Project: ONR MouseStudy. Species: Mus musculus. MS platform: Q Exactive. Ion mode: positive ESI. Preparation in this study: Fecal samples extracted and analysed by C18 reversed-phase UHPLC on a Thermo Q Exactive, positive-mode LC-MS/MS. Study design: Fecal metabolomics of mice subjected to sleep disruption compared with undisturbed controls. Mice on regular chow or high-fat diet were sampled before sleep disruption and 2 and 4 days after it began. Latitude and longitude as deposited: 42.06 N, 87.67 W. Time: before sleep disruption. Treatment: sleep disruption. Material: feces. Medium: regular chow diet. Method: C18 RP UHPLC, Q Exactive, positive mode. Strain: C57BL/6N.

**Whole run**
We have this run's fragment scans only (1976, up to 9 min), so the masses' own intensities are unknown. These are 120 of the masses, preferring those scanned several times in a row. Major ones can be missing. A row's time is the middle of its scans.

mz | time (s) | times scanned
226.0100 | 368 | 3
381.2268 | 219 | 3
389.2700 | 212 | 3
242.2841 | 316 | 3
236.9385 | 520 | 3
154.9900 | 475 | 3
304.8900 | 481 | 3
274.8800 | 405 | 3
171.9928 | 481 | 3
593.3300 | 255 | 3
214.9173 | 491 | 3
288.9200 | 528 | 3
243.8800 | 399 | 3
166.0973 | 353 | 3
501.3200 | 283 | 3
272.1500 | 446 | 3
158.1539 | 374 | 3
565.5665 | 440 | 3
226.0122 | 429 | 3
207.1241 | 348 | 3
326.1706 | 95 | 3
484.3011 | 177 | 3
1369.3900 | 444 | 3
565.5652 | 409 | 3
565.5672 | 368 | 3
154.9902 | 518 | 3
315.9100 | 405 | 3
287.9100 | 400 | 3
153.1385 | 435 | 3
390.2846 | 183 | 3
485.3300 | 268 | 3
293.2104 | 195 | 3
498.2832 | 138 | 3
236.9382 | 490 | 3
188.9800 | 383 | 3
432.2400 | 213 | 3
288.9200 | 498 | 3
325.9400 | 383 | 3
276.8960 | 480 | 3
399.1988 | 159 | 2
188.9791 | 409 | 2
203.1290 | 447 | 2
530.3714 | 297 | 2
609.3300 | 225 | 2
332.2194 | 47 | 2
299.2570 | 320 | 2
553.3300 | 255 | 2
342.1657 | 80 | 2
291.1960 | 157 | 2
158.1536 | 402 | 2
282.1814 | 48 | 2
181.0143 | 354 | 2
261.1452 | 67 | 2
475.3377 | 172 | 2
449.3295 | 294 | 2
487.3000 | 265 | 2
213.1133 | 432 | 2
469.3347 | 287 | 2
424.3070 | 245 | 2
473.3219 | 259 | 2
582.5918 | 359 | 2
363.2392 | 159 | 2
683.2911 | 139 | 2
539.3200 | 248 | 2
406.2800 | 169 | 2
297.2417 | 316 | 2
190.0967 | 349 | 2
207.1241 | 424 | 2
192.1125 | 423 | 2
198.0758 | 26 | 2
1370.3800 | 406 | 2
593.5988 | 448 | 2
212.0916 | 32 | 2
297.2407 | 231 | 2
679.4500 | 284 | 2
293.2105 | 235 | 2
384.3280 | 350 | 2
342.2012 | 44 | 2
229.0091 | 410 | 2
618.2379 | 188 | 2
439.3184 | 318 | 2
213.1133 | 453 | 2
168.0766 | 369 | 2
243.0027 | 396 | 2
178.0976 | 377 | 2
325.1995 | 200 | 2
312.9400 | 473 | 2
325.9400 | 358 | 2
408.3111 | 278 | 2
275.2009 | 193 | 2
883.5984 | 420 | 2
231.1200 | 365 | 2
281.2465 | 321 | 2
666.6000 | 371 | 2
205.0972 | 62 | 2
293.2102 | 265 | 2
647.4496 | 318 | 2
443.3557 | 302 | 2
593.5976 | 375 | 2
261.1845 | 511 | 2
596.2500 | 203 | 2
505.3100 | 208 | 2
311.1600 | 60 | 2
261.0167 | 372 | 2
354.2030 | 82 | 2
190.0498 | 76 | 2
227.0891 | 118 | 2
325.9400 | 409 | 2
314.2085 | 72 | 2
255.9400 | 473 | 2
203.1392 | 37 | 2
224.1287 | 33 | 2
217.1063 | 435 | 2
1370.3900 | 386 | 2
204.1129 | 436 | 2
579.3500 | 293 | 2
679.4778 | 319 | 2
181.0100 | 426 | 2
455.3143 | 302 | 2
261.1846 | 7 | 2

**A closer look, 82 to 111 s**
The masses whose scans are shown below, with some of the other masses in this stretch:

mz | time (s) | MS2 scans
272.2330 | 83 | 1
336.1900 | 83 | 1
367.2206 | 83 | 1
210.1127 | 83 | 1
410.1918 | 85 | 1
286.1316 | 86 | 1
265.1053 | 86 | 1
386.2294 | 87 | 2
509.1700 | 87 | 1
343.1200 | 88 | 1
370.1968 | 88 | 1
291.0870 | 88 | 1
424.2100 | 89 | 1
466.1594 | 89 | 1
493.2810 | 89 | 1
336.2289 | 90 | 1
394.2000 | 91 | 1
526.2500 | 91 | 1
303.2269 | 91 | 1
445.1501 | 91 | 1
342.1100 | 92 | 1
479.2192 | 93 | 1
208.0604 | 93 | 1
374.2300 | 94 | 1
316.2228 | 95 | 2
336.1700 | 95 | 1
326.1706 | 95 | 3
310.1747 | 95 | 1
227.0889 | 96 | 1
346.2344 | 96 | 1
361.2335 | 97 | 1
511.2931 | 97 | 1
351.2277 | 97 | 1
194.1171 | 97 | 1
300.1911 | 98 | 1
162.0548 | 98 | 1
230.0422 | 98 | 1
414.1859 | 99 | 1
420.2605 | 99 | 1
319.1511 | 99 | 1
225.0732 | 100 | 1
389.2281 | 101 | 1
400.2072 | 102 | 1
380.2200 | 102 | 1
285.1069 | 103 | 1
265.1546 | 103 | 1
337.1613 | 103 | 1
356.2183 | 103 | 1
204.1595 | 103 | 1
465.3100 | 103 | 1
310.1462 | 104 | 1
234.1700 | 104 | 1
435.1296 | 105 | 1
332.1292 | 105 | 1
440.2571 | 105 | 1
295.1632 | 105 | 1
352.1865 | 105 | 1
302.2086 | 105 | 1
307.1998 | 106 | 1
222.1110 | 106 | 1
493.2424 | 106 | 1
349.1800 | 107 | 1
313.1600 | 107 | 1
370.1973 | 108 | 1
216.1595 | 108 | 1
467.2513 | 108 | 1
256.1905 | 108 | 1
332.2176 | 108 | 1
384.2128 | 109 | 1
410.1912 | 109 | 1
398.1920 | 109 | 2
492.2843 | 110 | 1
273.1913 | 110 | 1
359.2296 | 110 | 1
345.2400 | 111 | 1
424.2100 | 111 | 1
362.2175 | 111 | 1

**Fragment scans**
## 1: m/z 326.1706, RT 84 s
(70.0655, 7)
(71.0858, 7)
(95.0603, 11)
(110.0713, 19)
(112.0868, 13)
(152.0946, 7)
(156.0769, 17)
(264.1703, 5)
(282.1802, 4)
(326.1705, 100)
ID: Ion C15H24N3O5+, likely [M+H]+ of C15H23N3O5; structure open. (p = 0.90).
Candidates for C15H23N3O5 [M+H]+, with the chance of each: 15% O=C(O)CCCCCCCC(=O)NC(Cc1cnc[nH]1)C(=O)O (in silico); 85% other
Fragment ions: m/z 326.1705 C15H24N3O5+ precursor; m/z 282.1802 C14H24N3O3+ (CO2 lost); m/z 264.1703 C14H22N3O2+ (CH2O3 lost); m/z 156.0769 C6H10N3O2+ (C9H14O3 lost); m/z 152.0946 C8H12N2O+•; m/z 112.0868 C5H10N3+; m/z 110.0713 C5H8N3+; m/z 95.0603 C5H7N2+; m/z 71.0858 C5H11+; m/z 70.0655 C4H8N+

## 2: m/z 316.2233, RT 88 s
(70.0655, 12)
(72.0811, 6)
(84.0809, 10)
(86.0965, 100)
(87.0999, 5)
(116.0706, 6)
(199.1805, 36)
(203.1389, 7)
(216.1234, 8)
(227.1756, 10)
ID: Ion C15H30N3O4+, likely [M+H]+ of C15H29N3O4; structure open. (p = 0.96). Likely class: Polypeptides.
Candidates for C15H29N3O4 [M+H]+, with the chance of each: 8% Ile-Ile-Ala, CCC(C)C(N)C(=O)NC(C(=O)NC(C)C(=O)O)C(C)CC; 6% Leu-Leu-Ala, CC(C)CC(N)C(=O)NC(CC(C)C)C(=O)NC(C)C(=O)O; 6% Ile-Leu-Ala, CCC(C)C(N)C(=O)NC(CC(C)C)C(=O)NC(C)C(=O)O; 5% Leu-Ile-Ala, CCC(C)C(NC(=O)C(N)CC(C)C)C(=O)NC(C)C(=O)O; 75% other
Fragment ions: m/z 227.1756 C12H23N2O2+ (C3H7NO2 lost); m/z 216.1234 C10H18NO4+ (C5H12N2 lost); m/z 203.1389 C9H19N2O3+ (C6H11NO lost); m/z 199.1805 C11H23N2O+ (C4H7NO3 lost); m/z 116.0706 C5H10NO2+; m/z 86.0965 C5H12N+; m/z 84.0809 C5H10N+; m/z 72.0811 C4H10N+; m/z 70.0655 C4H8N+

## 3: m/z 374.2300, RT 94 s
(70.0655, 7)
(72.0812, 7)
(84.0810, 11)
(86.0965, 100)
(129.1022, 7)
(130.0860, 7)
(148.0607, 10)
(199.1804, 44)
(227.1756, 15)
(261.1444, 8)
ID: [M+H]+ of C17H31N3O6; a weak lead is Ile-Ile-Glu, CCC(C)C(N)C(=O)NC(C(=O)NC(CCC(=O)O)C(=O)O)C(C)CC or something close to it. (p = 0.51).
Candidates for C17H31N3O6 [M+H]+, with the chance of each: 16% Ile-Ile-Glu, CCC(C)C(N)C(=O)NC(C(=O)NC(CCC(=O)O)C(=O)O)C(C)CC; 10% Leu-Leu-Glu, CC(C)CC(N)C(=O)NC(CC(C)C)C(=O)NC(CCC(=O)O)C(=O)O; 7% Ile-Leu-Glu, CCC(C)C(N)C(=O)NC(CC(C)C)C(=O)NC(CCC(=O)O)C(=O)O; 5% Leu-Ile-Glu, CCC(C)C(NC(=O)C(N)CC(C)C)C(=O)NC(CCC(=O)O)C(=O)O; 62% other
Fragment ions: m/z 261.1444 C11H21N2O5+ (C6H11NO lost); m/z 227.1756 C12H23N2O2+ (C5H9NO4 lost); m/z 199.1804 C11H23N2O+ (C6H9NO5 lost); m/z 148.0607 C5H10NO4+; m/z 130.0860 C6H12NO2+; m/z 129.1022 C6H13N2O+; m/z 86.0965 C5H12N+; m/z 84.0810 C5H10N+; m/z 72.0812 C4H10N+; m/z 70.0655 C4H8N+

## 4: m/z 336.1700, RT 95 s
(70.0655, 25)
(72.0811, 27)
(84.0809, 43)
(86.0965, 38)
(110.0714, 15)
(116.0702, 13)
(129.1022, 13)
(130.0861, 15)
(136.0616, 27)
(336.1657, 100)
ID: By mass alone: 116.0702 C5H10NO2+, 86.0965 C5H12N+, 84.0809 C5H10N+, 72.0811 C4H10N+, 70.0655 C4H8N+.

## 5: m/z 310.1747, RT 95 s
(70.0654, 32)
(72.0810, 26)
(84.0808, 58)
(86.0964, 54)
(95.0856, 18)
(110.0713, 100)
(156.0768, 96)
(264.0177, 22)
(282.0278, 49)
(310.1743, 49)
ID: Ion formula probably C15H24N3O4+. This spectrum alone may not be enough to confirm it. (p = 0.71).
Candidates for C15H23N3O4 [M+H]+, with the chance of each: 41% Pro-Pro-Pro, O=C(O)C1CCCN1C(=O)C1CCCN1C(=O)C1CCCN1; 59% other
Fragment ions: m/z 310.1743 C15H24N3O4+ precursor; m/z 156.0768 C6H10N3O2+ (C9H14O2 lost); m/z 110.0713 C5H8N3+; m/z 95.0856 C7H11+; m/z 86.0964 C5H12N+; m/z 84.0808 C5H10N+; m/z 72.0810 C4H10N+; m/z 70.0654 C4H8N+

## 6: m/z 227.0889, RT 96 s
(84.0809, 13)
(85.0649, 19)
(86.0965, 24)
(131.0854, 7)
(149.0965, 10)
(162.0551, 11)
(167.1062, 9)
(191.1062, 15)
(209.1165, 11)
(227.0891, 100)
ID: By mass alone: 84.0809 C5H10N+.

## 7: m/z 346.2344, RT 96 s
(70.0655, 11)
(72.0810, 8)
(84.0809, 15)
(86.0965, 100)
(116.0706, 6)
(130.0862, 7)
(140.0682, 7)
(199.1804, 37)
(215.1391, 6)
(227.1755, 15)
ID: [M+H]+ of C16H31N3O5; a weak lead is Leu-Leu-Thr, CC(C)CC(N)C(=O)NC(CC(C)C)C(=O)NC(C(=O)O)C(C)O or something close to it. (p = 0.51). Likely class: Polypeptides.
Fragment ions: m/z 227.1755 C12H23N2O2+ (C4H9NO3 lost); m/z 215.1391 C10H19N2O3+ (C6H13NO2 lost); m/z 199.1804 C11H23N2O+ (C5H9NO4 lost); m/z 130.0862 C6H12NO2+; m/z 116.0706 C5H10NO2+; m/z 86.0965 C5H12N+; m/z 84.0809 C5H10N+; m/z 72.0810 C4H10N+; m/z 70.0655 C4H8N+

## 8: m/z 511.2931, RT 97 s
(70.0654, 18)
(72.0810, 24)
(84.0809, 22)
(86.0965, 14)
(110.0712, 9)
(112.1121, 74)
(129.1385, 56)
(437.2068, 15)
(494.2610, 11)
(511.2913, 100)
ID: Ion formula probably C28H39N4O5+. (p = 0.66).
Fragment ions: m/z 511.2913 C28H39N4O5+ precursor; m/z 437.2068 C25H29N2O5+ (C3H10N2 lost); m/z 129.1385 C7H17N2+; m/z 112.1121 C7H14N+; m/z 110.0712 C5H8N3+; m/z 86.0965 C5H12N+; m/z 84.0809 C5H10N+; m/z 72.0810 C4H10N+; m/z 70.0654 C4H8N+

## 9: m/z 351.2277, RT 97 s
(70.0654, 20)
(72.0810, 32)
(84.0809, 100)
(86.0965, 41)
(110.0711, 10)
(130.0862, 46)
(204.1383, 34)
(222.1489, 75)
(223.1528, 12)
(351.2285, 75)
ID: Ion formula probably C19H31N2O4+. This scan alone may not settle the call. (p = 0.78).
Fragment ions: m/z 351.2285 C19H31N2O4+ precursor; m/z 222.1489 C13H20NO2+ (C6H11NO2 lost); m/z 204.1383 C13H18NO+ (C6H13NO3 lost); m/z 130.0862 C6H12NO2+; m/z 86.0965 C5H12N+; m/z 84.0809 C5H10N+; m/z 72.0810 C4H10N+; m/z 70.0654 C4H8N+

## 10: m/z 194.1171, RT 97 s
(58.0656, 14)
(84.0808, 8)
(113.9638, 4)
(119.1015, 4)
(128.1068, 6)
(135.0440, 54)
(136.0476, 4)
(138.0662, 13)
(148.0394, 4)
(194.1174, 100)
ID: Ion C11H16NO2+, likely [M+H]+ of C11H15NO2; structure open. (p = 0.84).
Fragment ions: m/z 194.1174 C11H16NO2+ precursor; m/z 135.0440 C8H7O2+ (C3H9N lost); m/z 128.1068 C7H14NO+ (C4H2O lost); m/z 84.0808 C5H10N+ (C6H6O2 lost); m/z 58.0656 C3H8N+ (C8H8O2 lost)

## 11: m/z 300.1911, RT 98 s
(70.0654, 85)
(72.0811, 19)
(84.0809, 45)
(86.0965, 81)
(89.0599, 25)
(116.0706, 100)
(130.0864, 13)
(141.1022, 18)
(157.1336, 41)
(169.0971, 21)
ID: Ion C14H26N3O4+, likely [M+H]+ of C14H25N3O4; structure open. (p = 0.96). Likely class: Carboxylic acids and derivatives.
Candidates for C14H25N3O4 [M+H]+, with the chance of each: 50% Ala-Ile-Pro, CCC(C)C(NC(=O)C(C)N)C(=O)N1CCCC1C(=O)O; 4% Ala-Leu-Pro, CC(C)CC(NC(=O)C(C)N)C(=O)N1CCCC1C(=O)O; 3% Leu-Ala-Pro, CC(C)CC(N)C(=O)NC(C)C(=O)N1CCCC1C(=O)O; 43% other
Fragment ions: m/z 169.0971 C8H13N2O2+ (C6H13NO2 lost); m/z 157.1336 C8H17N2O+ (C6H9NO3 lost); m/z 141.1022 C7H13N2O+ (C7H13NO3 lost); m/z 130.0864 C6H12NO2+ (C8H14N2O2 lost); m/z 116.0706 C5H10NO2+ (C9H16N2O2 lost); m/z 86.0965 C5H12N+; m/z 84.0809 C5H10N+; m/z 72.0811 C4H10N+; m/z 70.0654 C4H8N+

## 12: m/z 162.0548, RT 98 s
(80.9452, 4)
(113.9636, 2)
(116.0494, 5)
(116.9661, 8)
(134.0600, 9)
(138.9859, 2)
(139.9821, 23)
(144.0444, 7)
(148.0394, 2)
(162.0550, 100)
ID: Ion C9H8NO2+, likely [M+H]+ of C9H7NO2; structure open.

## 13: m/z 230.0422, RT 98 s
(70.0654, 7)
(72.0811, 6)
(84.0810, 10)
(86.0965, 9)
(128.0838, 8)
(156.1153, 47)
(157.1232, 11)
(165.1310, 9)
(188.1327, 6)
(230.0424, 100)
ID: Ion formula C10H9NNaO4+; adduct and structure open. This ion alone may not settle the call.

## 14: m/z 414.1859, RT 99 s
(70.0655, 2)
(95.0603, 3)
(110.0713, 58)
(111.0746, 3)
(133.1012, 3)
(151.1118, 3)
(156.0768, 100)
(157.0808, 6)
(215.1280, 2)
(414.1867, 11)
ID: Tentative formulas, best first: C18H28N3O8+, score 0.22.

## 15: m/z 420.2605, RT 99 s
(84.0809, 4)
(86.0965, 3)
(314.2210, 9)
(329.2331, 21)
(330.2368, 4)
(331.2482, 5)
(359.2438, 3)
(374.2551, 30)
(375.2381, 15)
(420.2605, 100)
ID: Ion formula probably C20H38NO8+. This spectrum alone may not be enough to confirm it. (p = 0.52).
Fragment ions: m/z 420.2605 C20H38NO8+ precursor; m/z 375.2381 C19H35O7+ (CH3NO lost); m/z 374.2551 C19H36NO6+ (CH2O2 lost); m/z 359.2438 C19H35O6+ (CH3NO2 lost); m/z 331.2482 C18H35O5+ (C2H3NO3 lost); m/z 329.2331 C18H33O5+ (C2H5NO3 lost)

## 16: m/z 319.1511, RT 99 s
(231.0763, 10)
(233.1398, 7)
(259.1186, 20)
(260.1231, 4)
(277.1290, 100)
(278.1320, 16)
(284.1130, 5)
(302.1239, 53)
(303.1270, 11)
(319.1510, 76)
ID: Ion formula probably C14H19N6O3+. This scan alone may not settle the call. (p = 0.75).
Fragment ions: m/z 319.1510 C14H19N6O3+ precursor; m/z 302.1239 C14H16N5O3+ (NH3 lost); m/z 284.1130 C14H14N5O2+ (H2O + NH3 lost); m/z 277.1290 C13H17N4O3+ (CH2N2 lost); m/z 259.1186 C13H15N4O2+ (CH4N2O lost); m/z 233.1398 C12H17N4O+ (C2H2N2O2 lost); m/z 231.0763 C12H11N2O3+ (C2H8N4 lost)

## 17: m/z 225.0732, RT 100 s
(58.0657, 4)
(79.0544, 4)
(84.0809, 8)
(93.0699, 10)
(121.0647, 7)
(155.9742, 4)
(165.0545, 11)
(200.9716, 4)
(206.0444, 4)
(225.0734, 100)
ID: Ion formula probably C6H13N2O7+. Possibly formed in the source.

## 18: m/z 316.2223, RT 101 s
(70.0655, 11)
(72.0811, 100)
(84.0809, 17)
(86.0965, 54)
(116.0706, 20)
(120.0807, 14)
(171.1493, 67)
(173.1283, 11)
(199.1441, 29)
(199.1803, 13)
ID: [M+H]+ of C15H29N3O4; a weak lead is CC(C)C(N)C(=O)NC(C(=O)NC(C(=O)O)C(C)C)C(C)C or something close to it. (p = 0.69). Likely class: Polypeptides.
Fragment ions: m/z 199.1803 C11H23N2O+ (C4H7NO3 lost); m/z 199.1441 C10H19N2O2+ (C5H11NO2 lost); m/z 173.1283 C8H17N2O2+ (C7H13NO2 lost); m/z 171.1493 C9H19N2O+ (C6H11NO3 lost); m/z 120.0807 C8H10N+; m/z 116.0706 C5H10NO2+; m/z 86.0965 C5H12N+; m/z 84.0809 C5H10N+; m/z 72.0811 C4H10N+; m/z 70.0655 C4H8N+

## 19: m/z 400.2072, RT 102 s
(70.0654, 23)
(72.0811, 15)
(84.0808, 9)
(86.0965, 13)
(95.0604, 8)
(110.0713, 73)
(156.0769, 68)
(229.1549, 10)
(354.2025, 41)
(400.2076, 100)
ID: Ion formula probably C18H30N3O7+. This scan alone may not settle the call. (p = 0.72).
Fragment ions: m/z 400.2076 C18H30N3O7+ precursor; m/z 354.2025 C17H28N3O5+ (CH2O2 lost); m/z 229.1549 C11H21N2O3+ (C7H9NO4 lost); m/z 156.0769 C6H10N3O2+; m/z 110.0713 C5H8N3+; m/z 95.0604 C5H7N2+; m/z 86.0965 C5H12N+; m/z 84.0808 C5H10N+; m/z 72.0811 C4H10N+; m/z 70.0654 C4H8N+

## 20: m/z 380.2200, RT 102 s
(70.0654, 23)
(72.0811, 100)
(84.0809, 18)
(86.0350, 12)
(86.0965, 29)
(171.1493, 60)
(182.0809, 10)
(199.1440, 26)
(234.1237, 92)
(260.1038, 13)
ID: [M+H]+ of C19H29N3O5; a weak lead is Val-Val-Tyr, CC(C)C(N)C(=O)NC(C(=O)NC(Cc1ccc(O)cc1)C(=O)O)C(C)C or something close to it. (p = 0.56). Likely class: Polypeptides.
Fragment ions: m/z 260.1038 C15H16O4+•; m/z 234.1237 C12H16N3O2+ (C7H14O3 lost); m/z 199.1440 C10H19N2O2+ (C9H11NO3 lost); m/z 182.0809 C9H12NO3+ (C10H18N2O2 lost); m/z 171.1493 C9H19N2O+; m/z 86.0965 C5H12N+; m/z 84.0809 C5H10N+; m/z 72.0811 C4H10N+; m/z 70.0654 C4H8N+

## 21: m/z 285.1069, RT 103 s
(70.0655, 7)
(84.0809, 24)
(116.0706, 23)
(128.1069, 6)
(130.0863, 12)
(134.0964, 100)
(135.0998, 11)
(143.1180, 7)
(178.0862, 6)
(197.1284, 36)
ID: Tentative formulas, best first: C12H17N2O6+, score 0.68. The first would be C12H16N2O6 as [M+H]+. Assuming C12H17N2O6+: assigned ions: 197.1284 C10H17N2O2+, 178.0862 C10H12NO2+, 134.0964 C9H12N+, 130.0863 C6H12NO2+, 128.1069 C7H14NO+, 116.0706 C5H10NO2+, 84.0809 C5H10N+, 70.0655 C4H8N+.

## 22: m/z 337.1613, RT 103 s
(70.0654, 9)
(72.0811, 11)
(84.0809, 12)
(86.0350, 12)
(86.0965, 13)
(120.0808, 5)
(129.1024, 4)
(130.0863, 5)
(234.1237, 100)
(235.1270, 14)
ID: Reads as metal adduct ion. (p = 0.54)

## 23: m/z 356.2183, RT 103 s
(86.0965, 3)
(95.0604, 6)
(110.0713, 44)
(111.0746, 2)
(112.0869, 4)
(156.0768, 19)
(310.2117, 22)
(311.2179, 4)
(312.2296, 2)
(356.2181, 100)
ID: Ion C17H30N3O5+, likely [M+H]+ of C17H29N3O5; structure open. (p = 0.86). Likely class: Carboxylic acids and derivatives.
Fragment ions: m/z 356.2181 C17H30N3O5+ precursor; m/z 312.2296 C16H30N3O3+ (CO2 lost); m/z 310.2117 C16H28N3O3+ (CH2O2 lost); m/z 156.0768 C6H10N3O2+; m/z 112.0869 C5H10N3+; m/z 110.0713 C5H8N3+; m/z 95.0604 C5H7N2+; m/z 86.0965 C5H12N+

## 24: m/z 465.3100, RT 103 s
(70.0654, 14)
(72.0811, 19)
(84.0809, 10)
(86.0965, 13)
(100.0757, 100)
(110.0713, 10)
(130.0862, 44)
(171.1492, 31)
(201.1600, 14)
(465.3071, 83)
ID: Ion C24H41N4O5+, likely [M+H]+ of C24H40N4O5; structure open. (p = 0.75).
Candidates for C24H40N4O5 [M+H]+, with the chance of each: 11% CC(=O)NCCCNCCCCN(CCCNC(=O)C(C)O)C(=O)CCc1ccc(O)cc1 (in silico); 89% other
Fragment ions: m/z 465.3071 C24H41N4O5+ precursor; m/z 201.1600 C10H21N2O2+; m/z 171.1492 C9H19N2O+; m/z 130.0862 C6H12NO2+; m/z 110.0713 C5H8N3+; m/z 100.0757 C5H10NO+; m/z 86.0965 C5H12N+; m/z 84.0809 C5H10N+; m/z 72.0811 C4H10N+; m/z 70.0654 C4H8N+

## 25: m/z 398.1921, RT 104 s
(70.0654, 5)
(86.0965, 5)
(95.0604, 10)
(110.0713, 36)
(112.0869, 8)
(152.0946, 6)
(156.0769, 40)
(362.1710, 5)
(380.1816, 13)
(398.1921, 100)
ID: Ion C18H28N3O7+, likely [M+H]+ of C18H27N3O7; structure open. (p = 0.95).
Fragment ions: m/z 398.1921 C18H28N3O7+ precursor; m/z 380.1816 C18H26N3O6+ (H2O lost); m/z 362.1710 C18H24N3O5+ (2 H2O lost); m/z 156.0769 C6H10N3O2+; m/z 152.0946 C8H12N2O+•; m/z 112.0869 C5H10N3+; m/z 110.0713 C5H8N3+; m/z 95.0604 C5H7N2+; m/z 86.0965 C5H12N+; m/z 70.0654 C4H8N+

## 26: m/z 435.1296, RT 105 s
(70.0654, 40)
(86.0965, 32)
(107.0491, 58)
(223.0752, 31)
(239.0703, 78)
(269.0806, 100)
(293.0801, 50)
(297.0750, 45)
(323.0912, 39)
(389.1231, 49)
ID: Tentative formulas, best first: C22H19N4O6+, score 0.44. Neutral losses: CH2O2 to 389.1231. By mass alone: 86.0965 C5H12N+, 70.0654 C4H8N+.

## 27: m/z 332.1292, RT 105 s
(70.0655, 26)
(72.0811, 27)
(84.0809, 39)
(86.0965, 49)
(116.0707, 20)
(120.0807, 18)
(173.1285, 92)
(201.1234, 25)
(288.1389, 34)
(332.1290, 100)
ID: Neutral losses: CO2 to 288.1389. By mass alone: 120.0807 C8H10N+, 116.0707 C5H10NO2+, 86.0965 C5H12N+, 84.0809 C5H10N+, 72.0811 C4H10N+, 70.0655 C4H8N+.

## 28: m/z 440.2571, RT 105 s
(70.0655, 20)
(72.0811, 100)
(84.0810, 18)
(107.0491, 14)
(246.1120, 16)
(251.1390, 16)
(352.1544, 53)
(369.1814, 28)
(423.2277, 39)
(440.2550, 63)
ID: Ion formula probably C25H34N3O4+. This spectrum alone may not be enough to confirm it. (p = 0.60).
Candidates for C25H33N3O4 [M+H]+, with the chance of each: 13% COC(=O)C(Cc1ccccc1)NC(=O)C(CC(C)C)NC(=O)C(N)Cc1ccccc1; 3% COC(=O)C(Cc1ccccc1)NC(=O)C(Cc1ccccc1)NC(=O)C(N)CC(C)C (in silico); 84% other
Fragment ions: m/z 440.2550 C25H34N3O4+ precursor; m/z 423.2277 C25H31N2O4+ (NH3 lost); m/z 369.1814 C21H25N2O4+ (C4H9N lost); m/z 352.1544 C21H22NO4+ (C4H12N2 lost); m/z 251.1390 C13H19N2O3+ (C12H15NO lost); m/z 246.1120 C14H16NO3+ (C11H18N2O lost); m/z 107.0491 C7H7O+; m/z 84.0810 C5H10N+; m/z 72.0811 C4H10N+; m/z 70.0655 C4H8N+

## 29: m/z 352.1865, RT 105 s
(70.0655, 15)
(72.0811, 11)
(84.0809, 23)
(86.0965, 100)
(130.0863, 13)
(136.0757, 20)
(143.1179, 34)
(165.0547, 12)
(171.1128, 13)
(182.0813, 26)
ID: Ion C17H26N3O5+, likely [M+H]+ of C17H25N3O5; structure open. (p = 0.99).
Candidates for C17H25N3O5 [M+H]+, with the chance of each: 7% Gly-Leu-Tyr, CC(C)CC(NC(=O)CN)C(=O)NC(Cc1ccc(O)cc1)C(=O)O; 6% Gly-Ile-Tyr, CCC(C)C(NC(=O)CN)C(=O)NC(Cc1ccc(O)cc1)C(=O)O; 6% Ile-Gly-Tyr, CCC(C)C(N)C(=O)NCC(=O)NC(Cc1ccc(O)cc1)C(=O)O; 5% Leu-Gly-Tyr, CC(C)CC(N)C(=O)NCC(=O)NC(Cc1ccc(O)cc1)C(=O)O; 76% other
Fragment ions: m/z 182.0813 C9H12NO3+ (C8H14N2O2 lost); m/z 171.1128 C8H15N2O2+ (C9H11NO3 lost); m/z 165.0547 C9H9O3+ (C8H17N3O2 lost); m/z 143.1179 C7H15N2O+; m/z 136.0757 C8H10NO+; m/z 130.0863 C6H12NO2+; m/z 86.0965 C5H12N+; m/z 84.0809 C5H10N+; m/z 72.0811 C4H10N+; m/z 70.0655 C4H8N+

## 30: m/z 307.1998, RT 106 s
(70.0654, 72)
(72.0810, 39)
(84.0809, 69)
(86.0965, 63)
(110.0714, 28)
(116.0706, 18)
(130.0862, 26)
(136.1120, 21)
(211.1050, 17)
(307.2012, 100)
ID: Ion C17H27N2O3+, likely [M+H]+ of C17H26N2O3; structure open. (p = 0.73).
Candidates for C17H26N2O3 [M+H]+, with the chance of each: 9% CC(=O)NC(CCCCNCCCc1ccccc1)C(=O)O (in silico); 4% 2-amino-6-[4-(4-methylphenyl)butanoylamino]hexanoic acid, Cc1ccc(CCCC(=O)NCCCCC(N)C(=O)O)cc1; 87% other
Fragment ions: m/z 307.2012 C17H27N2O3+ precursor; m/z 136.1120 C9H14N+ (C8H13NO3 lost); m/z 130.0862 C6H12NO2+ (C11H15NO lost); m/z 116.0706 C5H10NO2+ (C12H17NO lost); m/z 86.0965 C5H12N+; m/z 84.0809 C5H10N+; m/z 72.0810 C4H10N+; m/z 70.0654 C4H8N+

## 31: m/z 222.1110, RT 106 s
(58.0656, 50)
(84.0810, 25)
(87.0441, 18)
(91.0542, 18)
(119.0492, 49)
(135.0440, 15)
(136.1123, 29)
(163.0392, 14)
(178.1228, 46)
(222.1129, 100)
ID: Ion formula probably C12H16NO3+. This scan alone may not settle the call. (p = 0.84).
Fragment ions: m/z 222.1129 C12H16NO3+ precursor; m/z 178.1228 C11H16NO+ (CO2 lost); m/z 163.0392 C9H7O3+ (C3H9N lost); m/z 136.1123 C9H14N+ (C3H2O3 lost); m/z 135.0440 C8H7O2+ (C4H9NO lost); m/z 119.0492 C8H7O+ (C4H9NO2 lost); m/z 91.0542 C7H7+ (C5H9NO3 lost); m/z 87.0441 C4H7O2+ (C8H9NO lost); m/z 84.0810 C5H10N+ (C7H6O3 lost); m/z 58.0656 C3H8N+ (C9H8O3 lost)

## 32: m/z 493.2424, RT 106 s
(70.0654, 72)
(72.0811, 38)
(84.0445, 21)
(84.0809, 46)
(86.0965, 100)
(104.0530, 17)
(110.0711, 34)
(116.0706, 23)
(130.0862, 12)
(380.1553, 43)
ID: By mass alone: 116.0706 C5H10NO2+, 86.0965 C5H12N+, 84.0809 C5H10N+, 84.0445 C4H6NO+, 72.0811 C4H10N+, 70.0654 C4H8N+.

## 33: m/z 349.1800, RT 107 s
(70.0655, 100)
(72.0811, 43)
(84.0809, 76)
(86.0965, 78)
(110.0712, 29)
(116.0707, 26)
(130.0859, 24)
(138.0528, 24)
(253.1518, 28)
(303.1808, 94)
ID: By mass alone: 116.0707 C5H10NO2+, 86.0965 C5H12N+, 84.0809 C5H10N+, 72.0811 C4H10N+, 70.0655 C4H8N+.

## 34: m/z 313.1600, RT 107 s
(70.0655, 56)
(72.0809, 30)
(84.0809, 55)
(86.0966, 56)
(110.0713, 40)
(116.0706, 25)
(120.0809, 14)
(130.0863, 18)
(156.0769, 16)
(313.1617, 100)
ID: Tentative formulas, best first: C11H25N2O8+, score 0.21. By mass alone: 120.0809 C8H10N+, 116.0706 C5H10NO2+, 86.0966 C5H12N+, 84.0809 C5H10N+, 72.0809 C4H10N+, 70.0655 C4H8N+.

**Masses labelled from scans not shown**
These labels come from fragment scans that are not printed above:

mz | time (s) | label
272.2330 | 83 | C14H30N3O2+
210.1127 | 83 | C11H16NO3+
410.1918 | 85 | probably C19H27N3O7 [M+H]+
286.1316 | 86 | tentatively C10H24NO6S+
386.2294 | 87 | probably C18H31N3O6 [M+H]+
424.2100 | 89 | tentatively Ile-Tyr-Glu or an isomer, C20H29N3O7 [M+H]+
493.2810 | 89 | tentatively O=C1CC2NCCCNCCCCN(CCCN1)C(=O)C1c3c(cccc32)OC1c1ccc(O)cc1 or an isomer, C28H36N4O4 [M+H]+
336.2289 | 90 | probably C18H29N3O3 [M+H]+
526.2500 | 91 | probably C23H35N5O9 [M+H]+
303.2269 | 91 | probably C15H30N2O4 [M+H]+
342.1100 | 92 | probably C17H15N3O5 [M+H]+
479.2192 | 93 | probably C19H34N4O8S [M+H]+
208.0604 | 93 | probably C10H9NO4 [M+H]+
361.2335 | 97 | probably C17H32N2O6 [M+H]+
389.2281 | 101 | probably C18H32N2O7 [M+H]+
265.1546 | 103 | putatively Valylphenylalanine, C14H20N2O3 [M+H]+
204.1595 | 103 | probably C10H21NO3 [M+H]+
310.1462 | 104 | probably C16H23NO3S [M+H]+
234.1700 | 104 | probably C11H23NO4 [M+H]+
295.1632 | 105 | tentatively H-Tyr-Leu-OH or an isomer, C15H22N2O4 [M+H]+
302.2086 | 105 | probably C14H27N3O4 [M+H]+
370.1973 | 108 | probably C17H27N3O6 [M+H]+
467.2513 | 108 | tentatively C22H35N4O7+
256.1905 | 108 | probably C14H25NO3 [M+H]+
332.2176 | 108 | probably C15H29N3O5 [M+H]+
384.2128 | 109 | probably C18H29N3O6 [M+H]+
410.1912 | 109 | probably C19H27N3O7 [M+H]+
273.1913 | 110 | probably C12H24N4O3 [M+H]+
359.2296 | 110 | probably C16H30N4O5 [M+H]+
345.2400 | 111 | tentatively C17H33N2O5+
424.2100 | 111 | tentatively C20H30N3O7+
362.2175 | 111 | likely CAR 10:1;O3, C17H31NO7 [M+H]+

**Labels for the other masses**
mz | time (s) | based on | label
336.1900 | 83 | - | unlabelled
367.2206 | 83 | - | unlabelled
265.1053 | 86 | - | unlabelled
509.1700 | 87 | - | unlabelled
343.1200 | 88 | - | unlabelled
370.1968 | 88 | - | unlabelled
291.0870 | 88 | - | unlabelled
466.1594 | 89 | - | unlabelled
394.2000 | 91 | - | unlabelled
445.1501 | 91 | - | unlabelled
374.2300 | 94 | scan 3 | tentatively Ile-Ile-Glu or an isomer, C17H31N3O6 [M+H]+
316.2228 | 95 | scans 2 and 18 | tentatively CC(C)C(N)C(=O)NC(C(=O)NC(C(=O)O)C(C)C)C(C)C or an isomer, C15H29N3O4 [M+H]+
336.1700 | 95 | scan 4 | unlabelled
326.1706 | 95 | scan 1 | probably C15H23N3O5 [M+H]+
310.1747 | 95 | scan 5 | tentatively C15H24N3O4+
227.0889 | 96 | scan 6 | unlabelled
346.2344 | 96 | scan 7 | tentatively Leu-Leu-Thr or an isomer, C16H31N3O5 [M+H]+
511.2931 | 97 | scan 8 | tentatively C28H39N4O5+
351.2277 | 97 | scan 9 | tentatively C19H31N2O4+
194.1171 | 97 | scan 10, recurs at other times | probably C11H15NO2 [M+H]+ (perhaps background, or a peak's tail)
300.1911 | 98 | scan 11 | probably C14H25N3O4 [M+H]+
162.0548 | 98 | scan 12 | probably C9H7NO2 [M+H]+
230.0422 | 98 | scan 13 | probably C10H9NNaO4+
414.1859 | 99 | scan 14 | unlabelled
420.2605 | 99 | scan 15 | tentatively C20H38NO8+
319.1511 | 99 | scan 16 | tentatively C14H19N6O3+
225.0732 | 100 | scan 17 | tentatively C6H13N2O7+
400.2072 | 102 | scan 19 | tentatively C18H30N3O7+
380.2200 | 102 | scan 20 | tentatively Val-Val-Tyr or an isomer, C19H29N3O5 [M+H]+
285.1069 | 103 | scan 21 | unlabelled
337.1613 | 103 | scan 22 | probably a metal adduct ion
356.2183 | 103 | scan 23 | probably C17H29N3O5 [M+H]+
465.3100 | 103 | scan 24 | probably C24H40N4O5 [M+H]+
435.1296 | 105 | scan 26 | unlabelled
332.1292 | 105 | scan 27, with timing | probably [M+Na]+ of the molecule that gives 310.1462 (C16H23NO3S)
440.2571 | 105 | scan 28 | tentatively C25H34N3O4+
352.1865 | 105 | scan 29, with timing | probably [M+H-H2O]+ of the molecule that gives 370.1973 (C17H27N3O6)
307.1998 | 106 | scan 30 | probably C17H26N2O3 [M+H]+
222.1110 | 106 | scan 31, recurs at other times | tentatively C12H16NO3+ (perhaps background, or a peak's tail)
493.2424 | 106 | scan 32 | unlabelled
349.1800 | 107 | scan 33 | unlabelled
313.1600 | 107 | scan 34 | unlabelled
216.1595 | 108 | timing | probably [M+H-H2O]+ of the molecule that gives 234.1700 (C11H23NO4)
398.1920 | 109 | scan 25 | probably C18H27N3O7 [M+H]+
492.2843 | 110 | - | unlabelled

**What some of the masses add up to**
- At 104 s, 2 masses probably come from one molecule, C16H23NO3S: 310.1462 [M+H]+ and 332.1292 [M+Na]+.
- At 104 s, 2 masses probably come from one molecule, C11H23NO4: 234.1700 [M+H]+ and 216.1595 [M+H-H2O]+.
- At 108 s, 2 masses probably come from one molecule, C17H27N3O6: 370.1973 [M+H]+ and 352.1865 [M+H-H2O]+.